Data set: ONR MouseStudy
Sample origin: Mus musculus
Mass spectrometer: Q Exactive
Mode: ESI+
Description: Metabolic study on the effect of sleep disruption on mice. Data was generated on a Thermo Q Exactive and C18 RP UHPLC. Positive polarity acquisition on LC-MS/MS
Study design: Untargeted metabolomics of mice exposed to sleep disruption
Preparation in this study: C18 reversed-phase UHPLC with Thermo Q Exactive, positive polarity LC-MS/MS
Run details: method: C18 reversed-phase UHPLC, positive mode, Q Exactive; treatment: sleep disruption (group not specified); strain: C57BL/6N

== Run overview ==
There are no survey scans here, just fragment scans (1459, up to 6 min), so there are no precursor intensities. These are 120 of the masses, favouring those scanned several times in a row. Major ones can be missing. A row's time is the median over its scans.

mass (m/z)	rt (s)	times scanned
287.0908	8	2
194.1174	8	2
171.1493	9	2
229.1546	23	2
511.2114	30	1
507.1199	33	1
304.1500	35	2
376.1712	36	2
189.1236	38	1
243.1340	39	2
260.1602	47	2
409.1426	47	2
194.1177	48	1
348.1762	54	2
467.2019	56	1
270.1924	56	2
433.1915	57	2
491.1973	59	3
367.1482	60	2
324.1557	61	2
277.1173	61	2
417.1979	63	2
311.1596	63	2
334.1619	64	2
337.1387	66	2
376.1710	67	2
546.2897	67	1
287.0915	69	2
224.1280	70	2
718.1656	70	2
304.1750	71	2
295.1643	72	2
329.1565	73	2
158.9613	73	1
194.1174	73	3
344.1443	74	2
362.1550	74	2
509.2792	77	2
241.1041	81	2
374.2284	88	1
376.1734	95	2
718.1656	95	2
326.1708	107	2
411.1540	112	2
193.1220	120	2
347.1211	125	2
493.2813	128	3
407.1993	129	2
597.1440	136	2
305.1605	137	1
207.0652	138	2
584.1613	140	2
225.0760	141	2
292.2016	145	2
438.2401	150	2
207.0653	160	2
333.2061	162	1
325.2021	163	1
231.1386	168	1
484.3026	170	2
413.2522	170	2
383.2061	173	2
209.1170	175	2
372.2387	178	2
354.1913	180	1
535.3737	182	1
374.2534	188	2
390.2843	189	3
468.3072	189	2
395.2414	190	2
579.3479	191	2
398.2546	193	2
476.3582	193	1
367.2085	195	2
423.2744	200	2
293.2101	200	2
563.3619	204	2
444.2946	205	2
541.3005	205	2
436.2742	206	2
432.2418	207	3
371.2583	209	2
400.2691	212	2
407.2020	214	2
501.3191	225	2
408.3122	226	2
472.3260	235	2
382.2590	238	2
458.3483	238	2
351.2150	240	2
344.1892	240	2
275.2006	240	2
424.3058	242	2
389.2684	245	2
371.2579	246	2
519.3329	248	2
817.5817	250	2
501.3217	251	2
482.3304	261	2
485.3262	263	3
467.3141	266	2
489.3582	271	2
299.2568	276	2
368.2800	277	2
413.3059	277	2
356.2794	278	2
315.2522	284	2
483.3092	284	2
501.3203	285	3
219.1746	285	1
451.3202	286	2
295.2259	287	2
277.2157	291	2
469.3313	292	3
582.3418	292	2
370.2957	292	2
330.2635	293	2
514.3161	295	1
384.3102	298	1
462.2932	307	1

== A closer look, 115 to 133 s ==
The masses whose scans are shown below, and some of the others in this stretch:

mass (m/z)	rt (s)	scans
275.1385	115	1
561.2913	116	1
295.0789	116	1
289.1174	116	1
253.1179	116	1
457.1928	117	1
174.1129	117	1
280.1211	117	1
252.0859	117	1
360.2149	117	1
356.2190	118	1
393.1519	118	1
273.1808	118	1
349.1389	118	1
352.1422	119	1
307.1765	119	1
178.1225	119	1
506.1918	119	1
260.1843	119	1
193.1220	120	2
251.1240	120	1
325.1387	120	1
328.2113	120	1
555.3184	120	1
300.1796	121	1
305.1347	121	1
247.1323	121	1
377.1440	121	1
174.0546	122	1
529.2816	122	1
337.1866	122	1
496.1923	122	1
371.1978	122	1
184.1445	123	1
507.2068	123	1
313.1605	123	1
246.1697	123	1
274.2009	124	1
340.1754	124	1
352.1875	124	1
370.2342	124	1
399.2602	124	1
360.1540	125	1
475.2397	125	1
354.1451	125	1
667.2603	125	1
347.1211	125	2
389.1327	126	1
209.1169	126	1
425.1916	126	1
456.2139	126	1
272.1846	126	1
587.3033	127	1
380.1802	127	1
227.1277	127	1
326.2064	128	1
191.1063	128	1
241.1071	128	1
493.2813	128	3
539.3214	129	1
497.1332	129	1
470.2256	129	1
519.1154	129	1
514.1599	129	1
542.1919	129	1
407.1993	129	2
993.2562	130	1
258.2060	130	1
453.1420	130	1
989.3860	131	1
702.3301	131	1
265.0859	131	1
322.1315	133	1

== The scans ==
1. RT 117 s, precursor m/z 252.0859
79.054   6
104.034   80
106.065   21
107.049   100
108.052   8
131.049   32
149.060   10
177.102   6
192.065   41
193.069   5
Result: Ion C12H14NO5+, likely [M+H]+ of C12H13NO5; structure open. Estimated probability 0.98.
Candidates for C12H13NO5 [M+H]+, with the chance of each: O=C(O)CC(=O)NC(CC(=O)O)c1ccccc1 (in silico), p=0.21; not listed, p=0.79
Peak assignments: 79.054 C6H7+ (C6H7NO5 lost); 104.034 C3H6NO3+ (C9H8O2 lost); 106.065 C7H8N+ (C5H6O5 lost); 107.049 C7H7O+ (C5H7NO4 lost); 131.049 C9H7O+ (C3H7NO4 lost); 149.060 C9H9O2+ (C3H5NO3 lost); 192.065 C10H10NO3+ (C2H4O2 lost)

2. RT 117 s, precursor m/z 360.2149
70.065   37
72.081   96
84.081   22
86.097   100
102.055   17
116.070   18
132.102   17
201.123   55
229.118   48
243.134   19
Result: Ion C16H30N3O6+, likely [M+H]+ of C16H29N3O6; structure open. This scan alone may not settle the call. Estimated probability 0.71.
Peak assignments: 70.065 C4H8N+; 72.081 C4H10N+; 84.081 C5H10N+; 86.097 C5H12N+; 102.055 C4H8NO2+; 116.070 C5H10NO2+; 132.102 C6H14NO2+; 201.123 C9H17N2O3+ (C7H13NO3 lost); 229.118 C10H17N2O4+ (C6H13NO2 lost); 243.134 C11H19N2O4+ (C5H11NO2 lost)

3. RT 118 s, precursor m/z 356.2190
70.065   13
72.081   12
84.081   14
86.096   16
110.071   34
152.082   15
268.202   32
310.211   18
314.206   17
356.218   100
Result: Tentatively N(alpha)-acetyl-N(tele)-(1,4-dihydroxynonan-3-yl)-histidine, CCCCCC(O)C(CCO)n1cnc(CC(NC(C)=O)C(=O)O)c1 (C17H29N3O5, [M+H]+). Estimated probability 0.54.
Candidates for C17H29N3O5 [M+H]+, with the chance of each: N(alpha)-acetyl-N(tele)-(1,4-dihydroxynonan-3-yl)-histidine, CCCCCC(O)C(CCO)n1cnc(CC(NC(C)=O)C(=O)O)c1, p=0.54; not listed, p=0.46
Peak assignments: 70.065 C4H8N+; 72.081 C4H10N+; 84.081 C5H10N+; 86.096 C5H12N+; 110.071 C5H8N3+; 152.082 C7H10N3O+; 268.202 C14H26N3O2+ (C3H4O3 lost); 310.211 C16H28N3O3+ (CH2O2 lost); 314.206 C15H28N3O4+ (C2H2O lost); 356.218 C17H30N3O5+ precursor

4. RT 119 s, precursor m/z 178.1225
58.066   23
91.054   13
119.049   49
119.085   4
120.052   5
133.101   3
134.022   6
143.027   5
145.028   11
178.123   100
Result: Ion formula C11H16NO+; adduct and structure open. This scan alone may not settle the call. Estimated probability 0.98.
Candidates for C11H16NO [M]+, with the chance of each: (3-formylphenyl)methyl-trimethylazanium, C[N+](C)(C)Cc1cccc(C=O)c1, p=0.07; (2-formylphenyl)methyl-trimethylazanium, C[N+](C)(C)Cc1ccccc1C=O, p=0.04; not listed, p=0.89
Peak assignments: 58.066 C3H8N+ (C8H8O lost); 91.054 C7H7+ (C4H9NO lost); 119.049 C8H7O+ (C3H9N lost); 119.085 C9H11+ (C2H5NO lost); 133.101 C10H13+ (CH3NO lost); 178.123 C11H16NO+ precursor

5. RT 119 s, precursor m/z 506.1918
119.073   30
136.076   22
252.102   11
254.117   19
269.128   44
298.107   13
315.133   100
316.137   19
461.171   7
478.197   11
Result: Ion C27H28N3O7+, likely [M+H]+ of C27H27N3O7; structure open. Estimated probability 0.99.
Candidates for C27H27N3O7 [M+H]+, with the chance of each: NC1Cc2ccc(O)c(c2)Oc2ccc(cc2)CC(C(=O)O)NC(=O)C(Cc2ccc(O)cc2)NC1=O (in silico), p=0.14; NC1Cc2ccc(cc2)Oc2cc(ccc2O)CC(C(=O)O)N=C(O)C(Cc2ccc(O)cc2)N=C1O (in silico), p=0.03; not listed, p=0.83
Peak assignments: 119.073 C8H9N+•; 136.076 C8H10NO+; 252.102 C16H14NO2+; 254.117 C16H16NO2+; 269.128 C16H17N2O2+; 298.107 C17H16NO4+; 315.133 C17H19N2O4+ (C10H9NO3 lost); 461.171 C26H25N2O6+ (CH3NO lost); 478.197 C26H28N3O6+ (CO lost)

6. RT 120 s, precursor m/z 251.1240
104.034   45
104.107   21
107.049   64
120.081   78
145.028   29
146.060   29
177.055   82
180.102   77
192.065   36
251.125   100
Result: Fragments with one fitting formula: 104.107 C5H14NO+, 104.034 C3H6NO3+. Often a marker: 104.107 (choline); isomers are possible. Formula: undetermined. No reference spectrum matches.

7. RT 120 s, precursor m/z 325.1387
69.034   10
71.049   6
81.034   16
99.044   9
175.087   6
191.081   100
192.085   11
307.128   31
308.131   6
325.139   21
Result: Likely Quinoxalinedione + 2Methyl +, Cc1cc2[nH]c(=O)c(=O)n(CC(O)C(O)C(O)CO)c2cc1C (C15H20N2O6, [M+H]+). Estimated probability 0.83. Likely class: Diazanaphthalenes.
Candidates for C15H20N2O6 [M+H]+, with the chance of each: Quinoxalinedione + 2Methyl +, Cc1cc2[nH]c(=O)c(=O)n(CC(O)C(O)C(O)CO)c2cc1C, p=0.83; not listed, p=0.17
Peak assignments: 69.034 C4H5O+; 71.049 C4H7O+; 81.034 C5H5O+; 99.044 C5H7O2+; 175.087 C10H11N2O+ (C5H10O5 lost); 191.081 C10H11N2O2+ (piece *n1c(=O)c(=O)[nH]c2cc(C)c(C)cc21); 307.128 C15H19N2O5+ (H2O lost); 325.139 C15H21N2O6+ precursor

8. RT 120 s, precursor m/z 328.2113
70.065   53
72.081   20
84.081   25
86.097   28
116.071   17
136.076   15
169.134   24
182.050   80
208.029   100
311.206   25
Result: Best ion formula, uncertain: C17H30NO5+. The call may need more than this one scan.

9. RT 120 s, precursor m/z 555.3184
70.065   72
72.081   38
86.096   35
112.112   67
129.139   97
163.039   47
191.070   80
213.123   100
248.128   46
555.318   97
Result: Best ion formula, uncertain: C30H43N4O6+. Estimated probability 0.59.
Candidates for C30H42N4O6 [M+H]+, with the chance of each: COc1ccc(C=CC(=O)N(CCCN)CCCCN(CCCN)C(=O)C=Cc2ccc(O)c(O)c2)cc1OC (in silico), p=0.07; COc1ccc(C=CC(=O)NCCCNCCCCNCCCNC(=O)C=Cc2ccc(O)c(O)c2)cc1OC (in silico), p=0.03; not listed, p=0.90
Peak assignments: 70.065 C4H8N+; 72.081 C4H10N+; 86.096 C5H12N+; 112.112 C7H14N+; 129.139 C7H17N2+; 163.039 C9H7O3+; 191.070 C11H11O3+; 213.123 C10H17N2O3+; 248.128 C14H18NO3+; 555.318 C30H43N4O6+ precursor

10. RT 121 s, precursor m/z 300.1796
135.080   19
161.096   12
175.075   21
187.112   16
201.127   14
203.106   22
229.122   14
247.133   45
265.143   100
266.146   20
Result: Ion C15H26NO5+, likely [M+NH4]+ of C15H22O5; structure open. Estimated probability 0.99.
Peak assignments: 135.080 C9H11O+ (C6H15NO4 lost); 161.096 C11H13O+; 187.112 C13H15O+; 201.127 C14H17O+; 203.106 C13H15O2+; 229.122 C15H17O2+; 247.133 C15H19O3+ (2 H2O + NH3 lost); 265.143 C15H21O4+ (H2O + NH3 lost)

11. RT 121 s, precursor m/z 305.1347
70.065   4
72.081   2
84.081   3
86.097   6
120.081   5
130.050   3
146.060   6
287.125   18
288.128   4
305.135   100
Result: Appears at about the same time as scan 10, and together they fit one molecule, C15H22O5, as [M+NH4]+ there and [M+Na]+ here. Going by this scan only: Formula only (level 4): ion C12H21N2O7+; adduct uncertain.
Peak assignments: 70.065 C4H8N+; 72.081 C4H10N+; 84.081 C5H10N+; 86.097 C5H12N+; 120.081 C8H10N+ (C4H11NO7 lost); 130.050 C5H8NO3+ (C7H13NO4 lost); 146.060 C9H8NO+; 287.125 C12H19N2O6+ (H2O lost); 305.135 C12H21N2O7+ precursor

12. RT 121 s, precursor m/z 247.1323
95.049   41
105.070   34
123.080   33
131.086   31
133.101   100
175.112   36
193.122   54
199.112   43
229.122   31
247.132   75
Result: Elutes with scan 10, and together they fit one molecule, C15H22O5, as [M+NH4]+ there and [M+H-2H2O]+ here. That would make the ion C15H19O3+.
Peak assignments: 95.049 C6H7O+ (C9H12O2 lost); 105.070 C8H9+ (C7H10O3 lost); 123.080 C8H11O+ (C7H8O2 lost); 131.086 C10H11+ (C5H8O3 lost); 133.101 C10H13+ (C5H6O3 lost); 175.112 C12H15O+ (C3H4O2 lost); 193.122 C12H17O2+ (C3H2O lost); 199.112 C14H15O+ (CH4O2 lost); 229.122 C15H17O2+ (H2O lost); 247.132 C15H19O3+ precursor

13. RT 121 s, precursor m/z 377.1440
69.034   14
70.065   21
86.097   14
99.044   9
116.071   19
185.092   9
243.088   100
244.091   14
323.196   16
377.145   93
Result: Likely Riboflavin, Cc1cc2nc3c(=O)[nH]c(=O)nc-3n(CC(O)C(O)C(O)CO)c2cc1C (C17H20N4O6, [M+H]+). Estimated probability 0.80.
Candidates for C17H20N4O6 [M+H]+, with the chance of each: Riboflavin, Cc1cc2nc3c(=O)[nH]c(=O)nc-3n(CC(O)C(O)C(O)CO)c2cc1C, p=0.80; Cc1cc2nc3[nH]c(=O)n(CC(O)C(O)C(O)CO)c(=O)c3nc2cc1C, p=0.04; not listed, p=0.16
Peak assignments: 69.034 C4H5O+; 70.065 C4H8N+; 86.097 C5H12N+; 99.044 C5H7O2+; 116.071 C5H10NO2+; 185.092 C8H13N2O3+ (C9H8N2O3 lost); 377.145 C17H21N4O6+ precursor

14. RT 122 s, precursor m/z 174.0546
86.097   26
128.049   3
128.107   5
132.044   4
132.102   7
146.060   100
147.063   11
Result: Ion C10H8NO2+, likely [M+H]+ of C10H7NO2; structure open. Estimated probability 0.70.
Candidates, with the chance of each: N-Phenylmaleimide, O=C1C=CC(=O)N1c1ccccc1 as [M+H]+, p=0.09; (2-oxo-2,3-dihydro-1H-indol-3-yl)acetic acid, O=C(O)CC1C(O)=Nc2ccccc21 as [M+H-H2O]+, p=0.06; not listed, p=0.85
Peak assignments: 132.044 C8H6NO+ (C2H2O lost); 146.060 C9H8NO+ (CO lost)

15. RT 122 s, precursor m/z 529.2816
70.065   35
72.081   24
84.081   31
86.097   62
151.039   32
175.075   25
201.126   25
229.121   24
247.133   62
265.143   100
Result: Possibly a dimer of the ion at 265.143. Fragments with one fitting formula: 86.097 C5H12N+, 84.081 C5H10N+, 72.081 C4H10N+, 70.065 C4H8N+. Often a marker: 86.097 (leucine or isoleucine immonium), 84.081 (lysine or pipecolate immonium), 70.065 (proline immonium); isomers are possible. Formula: undetermined. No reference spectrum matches.

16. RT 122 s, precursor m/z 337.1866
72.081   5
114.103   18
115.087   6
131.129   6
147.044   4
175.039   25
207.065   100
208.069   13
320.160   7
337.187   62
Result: Tentatively Sinapoylagmatine, COc1cc(C=CC(=O)NCCCCN=C(N)N)cc(OC)c1O (C16H24N4O4, [M+H]+). Estimated probability 0.64.
Candidates for C16H24N4O4 [M+H]+, with the chance of each: Sinapoylagmatine, COc1cc(C=CC(=O)NCCCCN=C(N)N)cc(OC)c1O, p=0.64; not listed, p=0.36
Peak assignments: 72.081 C4H10N+; 114.103 C5H12N3+; 115.087 C5H11N2O+; 131.129 C5H15N4+; 147.044 C9H7O2+ (C7H18N4O2 lost); 175.039 C10H7O3+ (C6H18N4O lost); 207.065 C11H11O4+ (C5H14N4 lost); 320.160 C16H22N3O4+ (NH3 lost); 337.187 C16H25N4O4+ precursor

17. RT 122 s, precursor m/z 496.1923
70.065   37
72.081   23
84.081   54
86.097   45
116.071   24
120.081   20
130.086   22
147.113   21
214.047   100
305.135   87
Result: Fragments with one fitting formula: 120.081 C8H10N+, 116.071 C5H10NO2+, 86.097 C5H12N+, 84.081 C5H10N+, 72.081 C4H10N+, 70.065 C4H8N+. Often a marker: 120.081 (phenylalanine immonium), 86.097 (leucine or isoleucine immonium), 84.081 (lysine or pipecolate immonium); isomers are possible. Formula: undetermined. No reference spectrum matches.

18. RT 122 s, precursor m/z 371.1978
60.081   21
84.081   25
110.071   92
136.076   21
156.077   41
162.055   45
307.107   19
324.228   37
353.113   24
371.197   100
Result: Fragments with one fitting formula: 84.081 C5H10N+, 60.081 C3H10N+. Often a marker: 84.081 (lysine or pipecolate immonium); isomers are possible. Formula: undetermined. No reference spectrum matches.

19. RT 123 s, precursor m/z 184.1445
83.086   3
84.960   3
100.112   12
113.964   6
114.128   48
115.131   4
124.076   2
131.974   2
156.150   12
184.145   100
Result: Best ion formula, uncertain: C9H18N3O+. Estimated probability 0.53.
Candidates for C9H17N3O [M+H]+, with the chance of each: CCCCCC1C(=O)N=C(N)N1C (in silico), p=0.12; not listed, p=0.88
Peak assignments: 83.086 C6H11+ (C3H7N3O lost); 100.112 C6H14N+ (C3H4N2O lost); 114.128 C7H16N+ (C2H2N2O lost); 124.076 C7H10NO+ (C2H8N2 lost); 156.150 C8H18N3+ (CO lost); 184.145 C9H18N3O+ precursor

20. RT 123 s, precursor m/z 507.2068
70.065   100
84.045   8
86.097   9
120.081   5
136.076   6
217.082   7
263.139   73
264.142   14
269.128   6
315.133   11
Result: Ion C23H31N4O9+, likely [M+H]+ of C23H30N4O9; structure open. Estimated probability 0.97.
Candidates for C23H30N4O9 [M+H]+, with the chance of each: NC(CC(=O)O)C(=O)NC(CCC(=O)O)C(=O)N1CCCC1C(=O)NC(Cc1ccccc1)C(=O)O (in silico), p=0.19; NC(CCC(=O)O)C(=O)NC(CC(=O)O)C(=O)N1CCCC1C(=O)NC(Cc1ccccc1)C(=O)O (in silico), p=0.03; not listed, p=0.78
Peak assignments: 70.065 C4H8N+; 84.045 C4H6NO+; 86.097 C5H12N+; 120.081 C8H10N+; 136.076 C8H10NO+; 217.082 C8H13N2O5+; 263.139 C14H19N2O3+; 269.128 C16H17N2O2+; 315.133 C17H19N2O4+ (C6H12N2O5 lost)

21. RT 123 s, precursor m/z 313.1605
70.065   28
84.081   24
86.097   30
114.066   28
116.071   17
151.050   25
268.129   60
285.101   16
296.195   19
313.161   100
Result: Fragments with one fitting formula: 116.071 C5H10NO2+, 86.097 C5H12N+, 84.081 C5H10N+, 70.065 C4H8N+. Often a marker: 86.097 (leucine or isoleucine immonium), 84.081 (lysine or pipecolate immonium), 70.065 (proline immonium); isomers are possible. Formula: undetermined. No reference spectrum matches.

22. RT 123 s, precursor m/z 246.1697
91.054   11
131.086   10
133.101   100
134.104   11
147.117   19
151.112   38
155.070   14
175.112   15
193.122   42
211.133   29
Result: Ion C12H24NO4+, likely [M+NH4]+ of C12H20O4; structure open. Estimated probability 0.99.
Candidates for C12H20O4 [M+NH4]+, with the chance of each: 11-hydroxy-9,10-dihydrojasmonic acid, CC(O)CCCC1C(=O)CCC1CC(=O)O, p=0.19; 12-hydroxy-9,10-dihydrojasmonic acid, O=C(O)CC1CCC(=O)C1CCCCCO, p=0.03; not listed, p=0.78
Peak assignments: 91.054 C7H7+; 131.086 C10H11+; 133.101 C10H13+; 147.117 C11H15+; 151.112 C10H15O+; 175.112 C12H15O+; 193.122 C12H17O2+ (2 H2O + NH3 lost); 211.133 C12H19O3+ (H2O + NH3 lost)

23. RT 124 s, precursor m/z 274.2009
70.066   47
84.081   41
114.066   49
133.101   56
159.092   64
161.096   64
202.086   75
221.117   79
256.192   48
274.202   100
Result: Precursor loses H2O to 256.192. Fragments with one fitting formula: 84.081 C5H10N+, 70.066 C4H8N+. Often a marker: 84.081 (lysine or pipecolate immonium), 70.066 (proline immonium); isomers are possible. Formula: undetermined. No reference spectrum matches.

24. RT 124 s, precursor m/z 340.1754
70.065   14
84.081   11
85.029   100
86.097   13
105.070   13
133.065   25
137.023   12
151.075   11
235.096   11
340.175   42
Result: Tentatively the lipid CAR 10:4;O2 (C17H25NO6, [M+H]+). Estimated probability 0.51.
Peak assignments: 70.065 C4H8N+; 84.081 C5H10N+; 85.029 C4H5O2+; 86.097 C5H12N+; 105.070 C8H9+; 133.065 C9H9O+; 137.023 C7H5O3+; 151.075 C9H11O2+ (C8H15NO4 lost); 235.096 C13H15O4+ (C4H11NO2 lost); 340.175 C17H26NO6+ precursor

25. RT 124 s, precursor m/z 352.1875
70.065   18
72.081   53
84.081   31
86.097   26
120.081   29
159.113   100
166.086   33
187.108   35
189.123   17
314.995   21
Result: [M+H]+ of C17H25N3O5; a weak lead is Val-Ser-Phe, CC(C)C(N)C(=O)NC(CO)C(=O)NC(Cc1ccccc1)C(=O)O or something close to it. Estimated probability 0.65.
Peak assignments: 70.065 C4H8N+; 72.081 C4H10N+; 84.081 C5H10N+; 86.097 C5H12N+; 120.081 C8H10N+; 159.113 C7H15N2O2+ (C10H11NO3 lost); 166.086 C9H12NO2+ (C8H14N2O3 lost); 187.108 C8H15N2O3+ (C9H11NO2 lost); 189.123 C8H17N2O3+ (C9H9NO2 lost)

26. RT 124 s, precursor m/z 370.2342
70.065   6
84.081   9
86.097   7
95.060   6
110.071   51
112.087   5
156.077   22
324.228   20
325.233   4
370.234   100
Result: Best ion formula, uncertain: C18H32N3O5+. This scan alone may not settle the call. Estimated probability 0.81.
Peak assignments: 70.065 C4H8N+; 84.081 C5H10N+; 86.097 C5H12N+; 95.060 C5H7N2+; 110.071 C5H8N3+; 112.087 C5H10N3+; 156.077 C6H10N3O2+; 324.228 C17H30N3O3+ (CH2O2 lost); 370.234 C18H32N3O5+ precursor

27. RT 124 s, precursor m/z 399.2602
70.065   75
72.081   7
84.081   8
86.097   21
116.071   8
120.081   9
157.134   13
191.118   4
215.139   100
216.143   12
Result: Ion C19H35N4O5+, likely [M+H]+ of C19H34N4O5; structure open. Estimated probability 0.97.
Candidates for C19H34N4O5 [M+H]+, with the chance of each: CCC(C)C(NC(=O)C(C)N)C(=O)N1CCCC1C(=O)NC(C(=O)O)C(C)C (in silico), p=0.13; not listed, p=0.87
Peak assignments: 70.065 C4H8N+; 72.081 C4H10N+; 84.081 C5H10N+; 86.097 C5H12N+; 116.071 C5H10NO2+; 120.081 C8H10N+; 157.134 C8H17N2O+; 191.118 C11H15N2O+; 215.139 C10H19N2O3+ (C9H16N2O2 lost)

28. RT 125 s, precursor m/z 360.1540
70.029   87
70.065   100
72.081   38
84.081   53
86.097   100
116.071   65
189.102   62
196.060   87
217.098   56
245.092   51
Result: Fragments with one fitting formula: 116.071 C5H10NO2+, 86.097 C5H12N+, 84.081 C5H10N+, 72.081 C4H10N+, 70.065 C4H8N+, 70.029 C3H4NO+. Often a marker: 86.097 (leucine or isoleucine immonium), 84.081 (lysine or pipecolate immonium), 70.065 (proline immonium); isomers are possible. Formula candidates: C18H22N3O5+, score 0.09. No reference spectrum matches.

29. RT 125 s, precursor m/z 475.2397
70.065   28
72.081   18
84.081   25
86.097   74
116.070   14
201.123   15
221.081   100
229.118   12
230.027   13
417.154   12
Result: Ion C20H35N4O9+, likely [M+H]+ of C20H34N4O9; structure open. This scan alone may not settle the call. Estimated probability 0.85.
Peak assignments: 70.065 C4H8N+; 72.081 C4H10N+; 84.081 C5H10N+; 86.097 C5H12N+; 116.070 C5H10NO2+; 201.123 C9H17N2O3+; 229.118 C10H17N2O4+; 230.027 C3H8N3O9+

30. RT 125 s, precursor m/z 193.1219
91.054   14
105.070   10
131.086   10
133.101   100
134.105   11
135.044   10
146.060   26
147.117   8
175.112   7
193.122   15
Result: Comes out with scan 22, and together they fit one molecule, C12H20O4, as [M+NH4]+ there and [M+H-2H2O]+ here. The ion is then C12H17O2+.
Candidates for C12H16O2 [M+H]+, with the chance of each: CC(=O)OC1CC2CC1C1CC=CC21, p=0.21; C=C(C)C1C=CC2(C)OC(=O)CC2C1, p=0.06; not listed, p=0.73
Peak assignments: 91.054 C7H7+ (C5H10O2 lost); 105.070 C8H9+ (C4H8O2 lost); 131.086 C10H11+ (C2H6O2 lost); 133.101 C10H13+ (C2H4O2 lost); 135.044 C8H7O2+ (C4H10 lost); 147.117 C11H15+ (CH2O2 lost); 175.112 C12H15O+ (H2O lost); 193.122 C12H17O2+ precursor

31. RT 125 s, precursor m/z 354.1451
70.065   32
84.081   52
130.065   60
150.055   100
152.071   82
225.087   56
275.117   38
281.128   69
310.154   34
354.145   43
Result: Ion C19H20N3O4+, likely [M+H]+ of C19H19N3O4; structure open. Estimated probability 0.84.
Candidates for C19H19N3O4 [M+H]+, with the chance of each: Cc1ncc(CO)c(C2NC(C(=O)O)Cc3c2[nH]c2ccccc32)c1O, p=0.46; Cc1ncc(CO)c(C=NC(Cc2c[nH]c3ccccc23)C(=O)O)c1O, p=0.09; O=C(O)C1=CC(=CC=NC(Cc2c[nH]c3ccccc23)C(=O)O)CCN1, p=0.03; not listed, p=0.42
Peak assignments: 70.065 C4H8N+; 84.081 C5H10N+; 130.065 C9H8N+; 150.055 C8H8NO2+; 152.071 C8H10NO2+; 225.087 C10H13N2O4+ (C9H7N lost); 275.117 C18H15N2O+ (CH5NO3 lost); 281.128 C17H17N2O2+ (C2H3NO2 lost); 310.154 C18H20N3O2+ (CO2 lost); 354.145 C19H20N3O4+ precursor

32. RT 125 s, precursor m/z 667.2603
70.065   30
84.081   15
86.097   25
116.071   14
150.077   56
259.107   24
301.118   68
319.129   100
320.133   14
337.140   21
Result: Fragments with one fitting formula: 116.071 C5H10NO2+, 86.097 C5H12N+, 84.081 C5H10N+, 70.065 C4H8N+. Often a marker: 86.097 (leucine or isoleucine immonium), 70.065 (proline immonium); isomers are possible. Formula: undetermined. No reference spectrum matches.

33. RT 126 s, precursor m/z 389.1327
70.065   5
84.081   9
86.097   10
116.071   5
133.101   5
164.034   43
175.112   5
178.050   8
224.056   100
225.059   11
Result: Ion C19H21N2O7+, likely [M+H]+ of C19H20N2O7; structure open. Estimated probability 0.90. Likely class: Carboxylic acids and derivatives.
Peak assignments: 70.065 C4H8N+; 84.081 C5H10N+; 86.097 C5H12N+; 116.071 C5H10NO2+; 133.101 C10H13+; 164.034 C8H6NO3+; 175.112 C12H15O+; 178.050 C9H8NO3+; 224.056 C10H10NO5+ (C9H11NO2 lost)

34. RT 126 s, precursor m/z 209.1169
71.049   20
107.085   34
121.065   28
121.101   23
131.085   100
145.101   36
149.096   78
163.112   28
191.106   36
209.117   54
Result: Ion formula C12H17O3+; adduct and structure open. Estimated probability 1.00.
Peak assignments: 71.049 C4H7O+ (C8H10O2 lost); 107.085 C8H11+ (C4H6O3 lost); 121.065 C8H9O+ (C4H8O2 lost); 131.085 C10H11+ (C2H6O3 lost); 145.101 C11H13+ (CH2O2 + H2O lost); 149.096 C10H13O+ (C2H4O2 lost); 163.112 C11H15O+ (CH2O2 lost); 191.106 C12H15O2+ (H2O lost); 209.117 C12H17O3+ precursor

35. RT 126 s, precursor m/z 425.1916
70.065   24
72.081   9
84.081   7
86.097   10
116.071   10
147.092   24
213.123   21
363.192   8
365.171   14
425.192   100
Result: Best ion formula, uncertain: C20H29N2O8+. Estimated probability 0.53.
Peak assignments: 70.065 C4H8N+; 72.081 C4H10N+; 84.081 C5H10N+; 86.097 C5H12N+; 116.071 C5H10NO2+; 147.092 C9H11N2+; 213.123 C10H17N2O3+; 363.192 C19H27N2O5+ (CH2O3 lost); 365.171 C18H25N2O6+ (C2H4O2 lost); 425.192 C20H29N2O8+ precursor

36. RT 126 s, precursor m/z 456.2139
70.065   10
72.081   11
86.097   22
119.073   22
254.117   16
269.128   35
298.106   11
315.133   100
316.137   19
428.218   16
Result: [M+H]+ of C24H29N3O6; a weak lead is Renieramide, CC(C)CC1NC(=O)C(N)Cc2ccc(O)c(c2)Oc2ccc(cc2)CC(C(=O)O)NC1=O or something close to it. Estimated probability 0.51.
Candidates for C24H29N3O6 [M+H]+, with the chance of each: Renieramide, CC(C)CC1NC(=O)C(N)Cc2ccc(O)c(c2)Oc2ccc(cc2)CC(C(=O)O)NC1=O, p=0.35; CCC(C)C1NC(=O)C(N)Cc2ccc(O)c(c2)Oc2ccc(cc2)CC(C(=O)O)NC1=O (in silico), p=0.03; not listed, p=0.62
Peak assignments: 70.065 C4H8N+; 72.081 C4H10N+; 86.097 C5H12N+; 119.073 C8H9N+•; 254.117 C16H16NO2+; 269.128 C16H17N2O2+ (C8H13NO4 lost); 298.106 C17H16NO4+ (C7H14N2O2 lost); 315.133 C17H19N2O4+ (C7H11NO2 lost); 428.218 C23H30N3O5+ (CO lost)

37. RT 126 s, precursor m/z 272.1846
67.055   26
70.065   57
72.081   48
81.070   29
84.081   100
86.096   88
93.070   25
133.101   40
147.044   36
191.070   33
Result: Best ion formula, uncertain: C14H26NO4+. This scan alone may not settle the call. Estimated probability 0.78.
Peak assignments: 67.055 C5H7+; 70.065 C4H8N+; 72.081 C4H10N+; 81.070 C6H9+ (C8H17NO4 lost); 84.081 C5H10N+ (C9H16O4 lost); 86.096 C5H12N+ (C9H14O4 lost); 93.070 C7H9+ (C7H17NO4 lost); 133.101 C10H13+; 147.044 C9H7O2+

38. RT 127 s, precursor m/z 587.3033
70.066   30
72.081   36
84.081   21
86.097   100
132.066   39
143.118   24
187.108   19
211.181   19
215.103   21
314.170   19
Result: Fragments with one fitting formula: 132.066 C5H10NO3+, 86.097 C5H12N+, 84.081 C5H10N+, 72.081 C4H10N+, 70.066 C4H8N+. Often a marker: 86.097 (leucine or isoleucine immonium), 84.081 (lysine or pipecolate immonium), 70.066 (proline immonium); isomers are possible. Formula: undetermined. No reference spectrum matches.

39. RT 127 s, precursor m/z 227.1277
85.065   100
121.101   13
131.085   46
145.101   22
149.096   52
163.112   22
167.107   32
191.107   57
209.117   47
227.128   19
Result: [M+H]+ of C12H18O4. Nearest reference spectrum 12-hydroxyjasmonic acid, O=C(O)CC1CCC(=O)C1CC=CCCO; the fit is partial, so an isomer is as likely.
Peak assignments: 85.065 C5H9O+ (C7H10O3 lost); 131.085 C10H11+; 145.101 C11H13+; 149.096 C10H13O+ (C2H6O3 lost); 163.112 C11H15O+ (CH2O2 + H2O lost); 167.107 C10H15O2+ (C2H4O2 lost); 191.107 C12H15O2+ (2 H2O lost); 209.117 C12H17O3+ (H2O lost); 227.128 C12H19O4+ precursor

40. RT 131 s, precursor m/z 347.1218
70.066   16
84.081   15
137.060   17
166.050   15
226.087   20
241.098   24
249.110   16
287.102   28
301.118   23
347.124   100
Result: Best ion formula, uncertain: C17H19N2O6+. This scan alone may not settle the call. Estimated probability 0.73.
Peak assignments: 70.066 C4H8N+; 84.081 C5H10N+; 137.060 C8H9O2+; 166.050 C8H8NO3+ (C9H11NO3 lost); 226.087 C14H12NO2+ (C3H7NO4 lost); 241.098 C14H13N2O2+ (C3H6O4 lost); 287.102 C15H15N2O4+ (C2H4O2 lost); 301.118 C16H17N2O4+ (CH2O2 lost); 347.124 C17H19N2O6+ precursor

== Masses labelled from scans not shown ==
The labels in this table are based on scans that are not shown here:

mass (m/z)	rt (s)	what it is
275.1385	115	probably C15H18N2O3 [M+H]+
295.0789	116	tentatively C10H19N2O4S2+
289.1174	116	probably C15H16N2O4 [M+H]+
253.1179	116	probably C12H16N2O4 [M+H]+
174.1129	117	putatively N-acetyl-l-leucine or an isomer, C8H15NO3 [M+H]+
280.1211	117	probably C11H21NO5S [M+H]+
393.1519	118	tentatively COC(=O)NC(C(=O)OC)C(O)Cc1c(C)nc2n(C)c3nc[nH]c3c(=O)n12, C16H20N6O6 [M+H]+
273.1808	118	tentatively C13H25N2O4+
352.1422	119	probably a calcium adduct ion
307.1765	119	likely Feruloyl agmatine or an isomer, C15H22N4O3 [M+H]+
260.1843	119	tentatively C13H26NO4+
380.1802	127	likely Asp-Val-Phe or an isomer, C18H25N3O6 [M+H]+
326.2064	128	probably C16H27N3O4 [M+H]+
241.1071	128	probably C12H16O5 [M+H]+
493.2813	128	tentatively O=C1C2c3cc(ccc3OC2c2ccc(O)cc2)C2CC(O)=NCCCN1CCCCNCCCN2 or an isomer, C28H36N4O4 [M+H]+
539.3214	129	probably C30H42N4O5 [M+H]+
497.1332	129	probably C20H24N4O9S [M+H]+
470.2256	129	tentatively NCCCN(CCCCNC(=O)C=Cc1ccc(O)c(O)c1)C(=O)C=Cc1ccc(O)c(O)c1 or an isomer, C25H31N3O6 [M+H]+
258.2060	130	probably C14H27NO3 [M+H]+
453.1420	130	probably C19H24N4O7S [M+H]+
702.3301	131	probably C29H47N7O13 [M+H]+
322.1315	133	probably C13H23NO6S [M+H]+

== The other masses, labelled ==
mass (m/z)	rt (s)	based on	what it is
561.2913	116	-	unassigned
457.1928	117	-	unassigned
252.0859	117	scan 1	probably C12H13NO5 [M+H]+
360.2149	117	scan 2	probably C16H29N3O6 [M+H]+
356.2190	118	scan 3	tentatively N(alpha)-acetyl-N(tele)-(1,4-dihydroxynonan-3-yl)-histidine, C17H29N3O5 [M+H]+
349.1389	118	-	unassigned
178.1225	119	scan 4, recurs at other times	probably C11H16NO+ (perhaps background, or a peak's tail)
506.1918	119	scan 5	probably C27H27N3O7 [M+H]+
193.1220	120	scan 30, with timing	probably [M+H-2H2O]+ of the molecule that gives 246.1697 (C12H20O4)
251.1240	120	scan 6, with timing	probably [M+Na]+ of the molecule that gives 246.1697 (C12H20O4)
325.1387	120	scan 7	likely Quinoxalinedione + 2Methyl +, C15H20N2O6 [M+H]+
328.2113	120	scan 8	tentatively C17H30NO5+
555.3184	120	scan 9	tentatively C30H43N4O6+
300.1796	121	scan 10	probably C15H22O5 [M+NH4]+
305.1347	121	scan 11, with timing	C12H21N2O7+, though it may just be [M+Na]+ of the molecule that gives 300.1796 (C15H22O5)
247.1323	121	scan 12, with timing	probably [M+H-2H2O]+ of the molecule that gives 300.1796 (C15H22O5)
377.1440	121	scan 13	likely Riboflavin, C17H20N4O6 [M+H]+
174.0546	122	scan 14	probably C10H7NO2 [M+H]+
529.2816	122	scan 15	unassigned
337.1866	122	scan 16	tentatively Sinapoylagmatine, C16H24N4O4 [M+H]+
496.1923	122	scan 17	unassigned
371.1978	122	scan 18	unassigned
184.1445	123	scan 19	tentatively C9H18N3O+
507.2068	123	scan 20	probably C23H30N4O9 [M+H]+
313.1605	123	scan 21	unassigned
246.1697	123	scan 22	probably C12H20O4 [M+NH4]+
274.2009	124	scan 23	unassigned
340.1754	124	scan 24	tentatively CAR 10:4;O2, C17H25NO6 [M+H]+
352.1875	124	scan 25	tentatively Val-Ser-Phe or an isomer, C17H25N3O5 [M+H]+
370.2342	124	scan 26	tentatively C18H32N3O5+
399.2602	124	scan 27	probably C19H34N4O5 [M+H]+
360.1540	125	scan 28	unassigned
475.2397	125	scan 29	probably C20H34N4O9 [M+H]+
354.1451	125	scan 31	probably C19H19N3O4 [M+H]+
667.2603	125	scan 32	unassigned
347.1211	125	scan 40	tentatively C17H19N2O6+
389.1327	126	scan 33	probably C19H20N2O7 [M+H]+
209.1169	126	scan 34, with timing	probably [M+H-H2O]+ of the molecule that gives 227.1277 (tentatively 12-hydroxyjasmonic acid or an isomer)
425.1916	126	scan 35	tentatively C20H29N2O8+
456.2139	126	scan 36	tentatively Renieramide or an isomer, C24H29N3O6 [M+H]+
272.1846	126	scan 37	tentatively C14H26NO4+
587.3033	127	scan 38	unassigned
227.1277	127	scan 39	tentatively 12-hydroxyjasmonic acid or an isomer, C12H18O4 [M+H]+
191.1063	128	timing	probably [M+H-2H2O]+ of the molecule that gives 227.1277 (tentatively 12-hydroxyjasmonic acid or an isomer)
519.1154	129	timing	probably [M+Na]+ of the molecule that gives 497.1332 (C20H24N4O9S)
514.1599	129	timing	probably [M+NH4]+ of the molecule that gives 497.1332 (C20H24N4O9S)
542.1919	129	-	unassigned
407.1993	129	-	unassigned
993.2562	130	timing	probably [2M+H]+ of the molecule that gives 497.1332 (C20H24N4O9S)
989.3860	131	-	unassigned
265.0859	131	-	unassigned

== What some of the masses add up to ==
- At 121 s, 2 masses probably come from one molecule, C15H22O5: 300.1796 [M+NH4]+ and 247.1323 [M+H-2H2O]+.
- At 123 s, 3 masses probably come from one molecule, C12H20O4: 246.1697 [M+NH4]+, 251.1240 [M+Na]+ and 193.1220 [M+H-2H2O]+.
- At 127 s, 3 masses probably come from one molecule, tentatively 12-hydroxyjasmonic acid or an isomer (C12H18O4): 227.1277 [M+H]+, 209.1169 [M+H-H2O]+ and 191.1063 [M+H-2H2O]+.
- At 129 s, 4 masses probably come from one molecule, C20H24N4O9S: 497.1332 [M+H]+, 519.1154 [M+Na]+, 514.1599 [M+NH4]+ and 993.2562 [2M+H]+.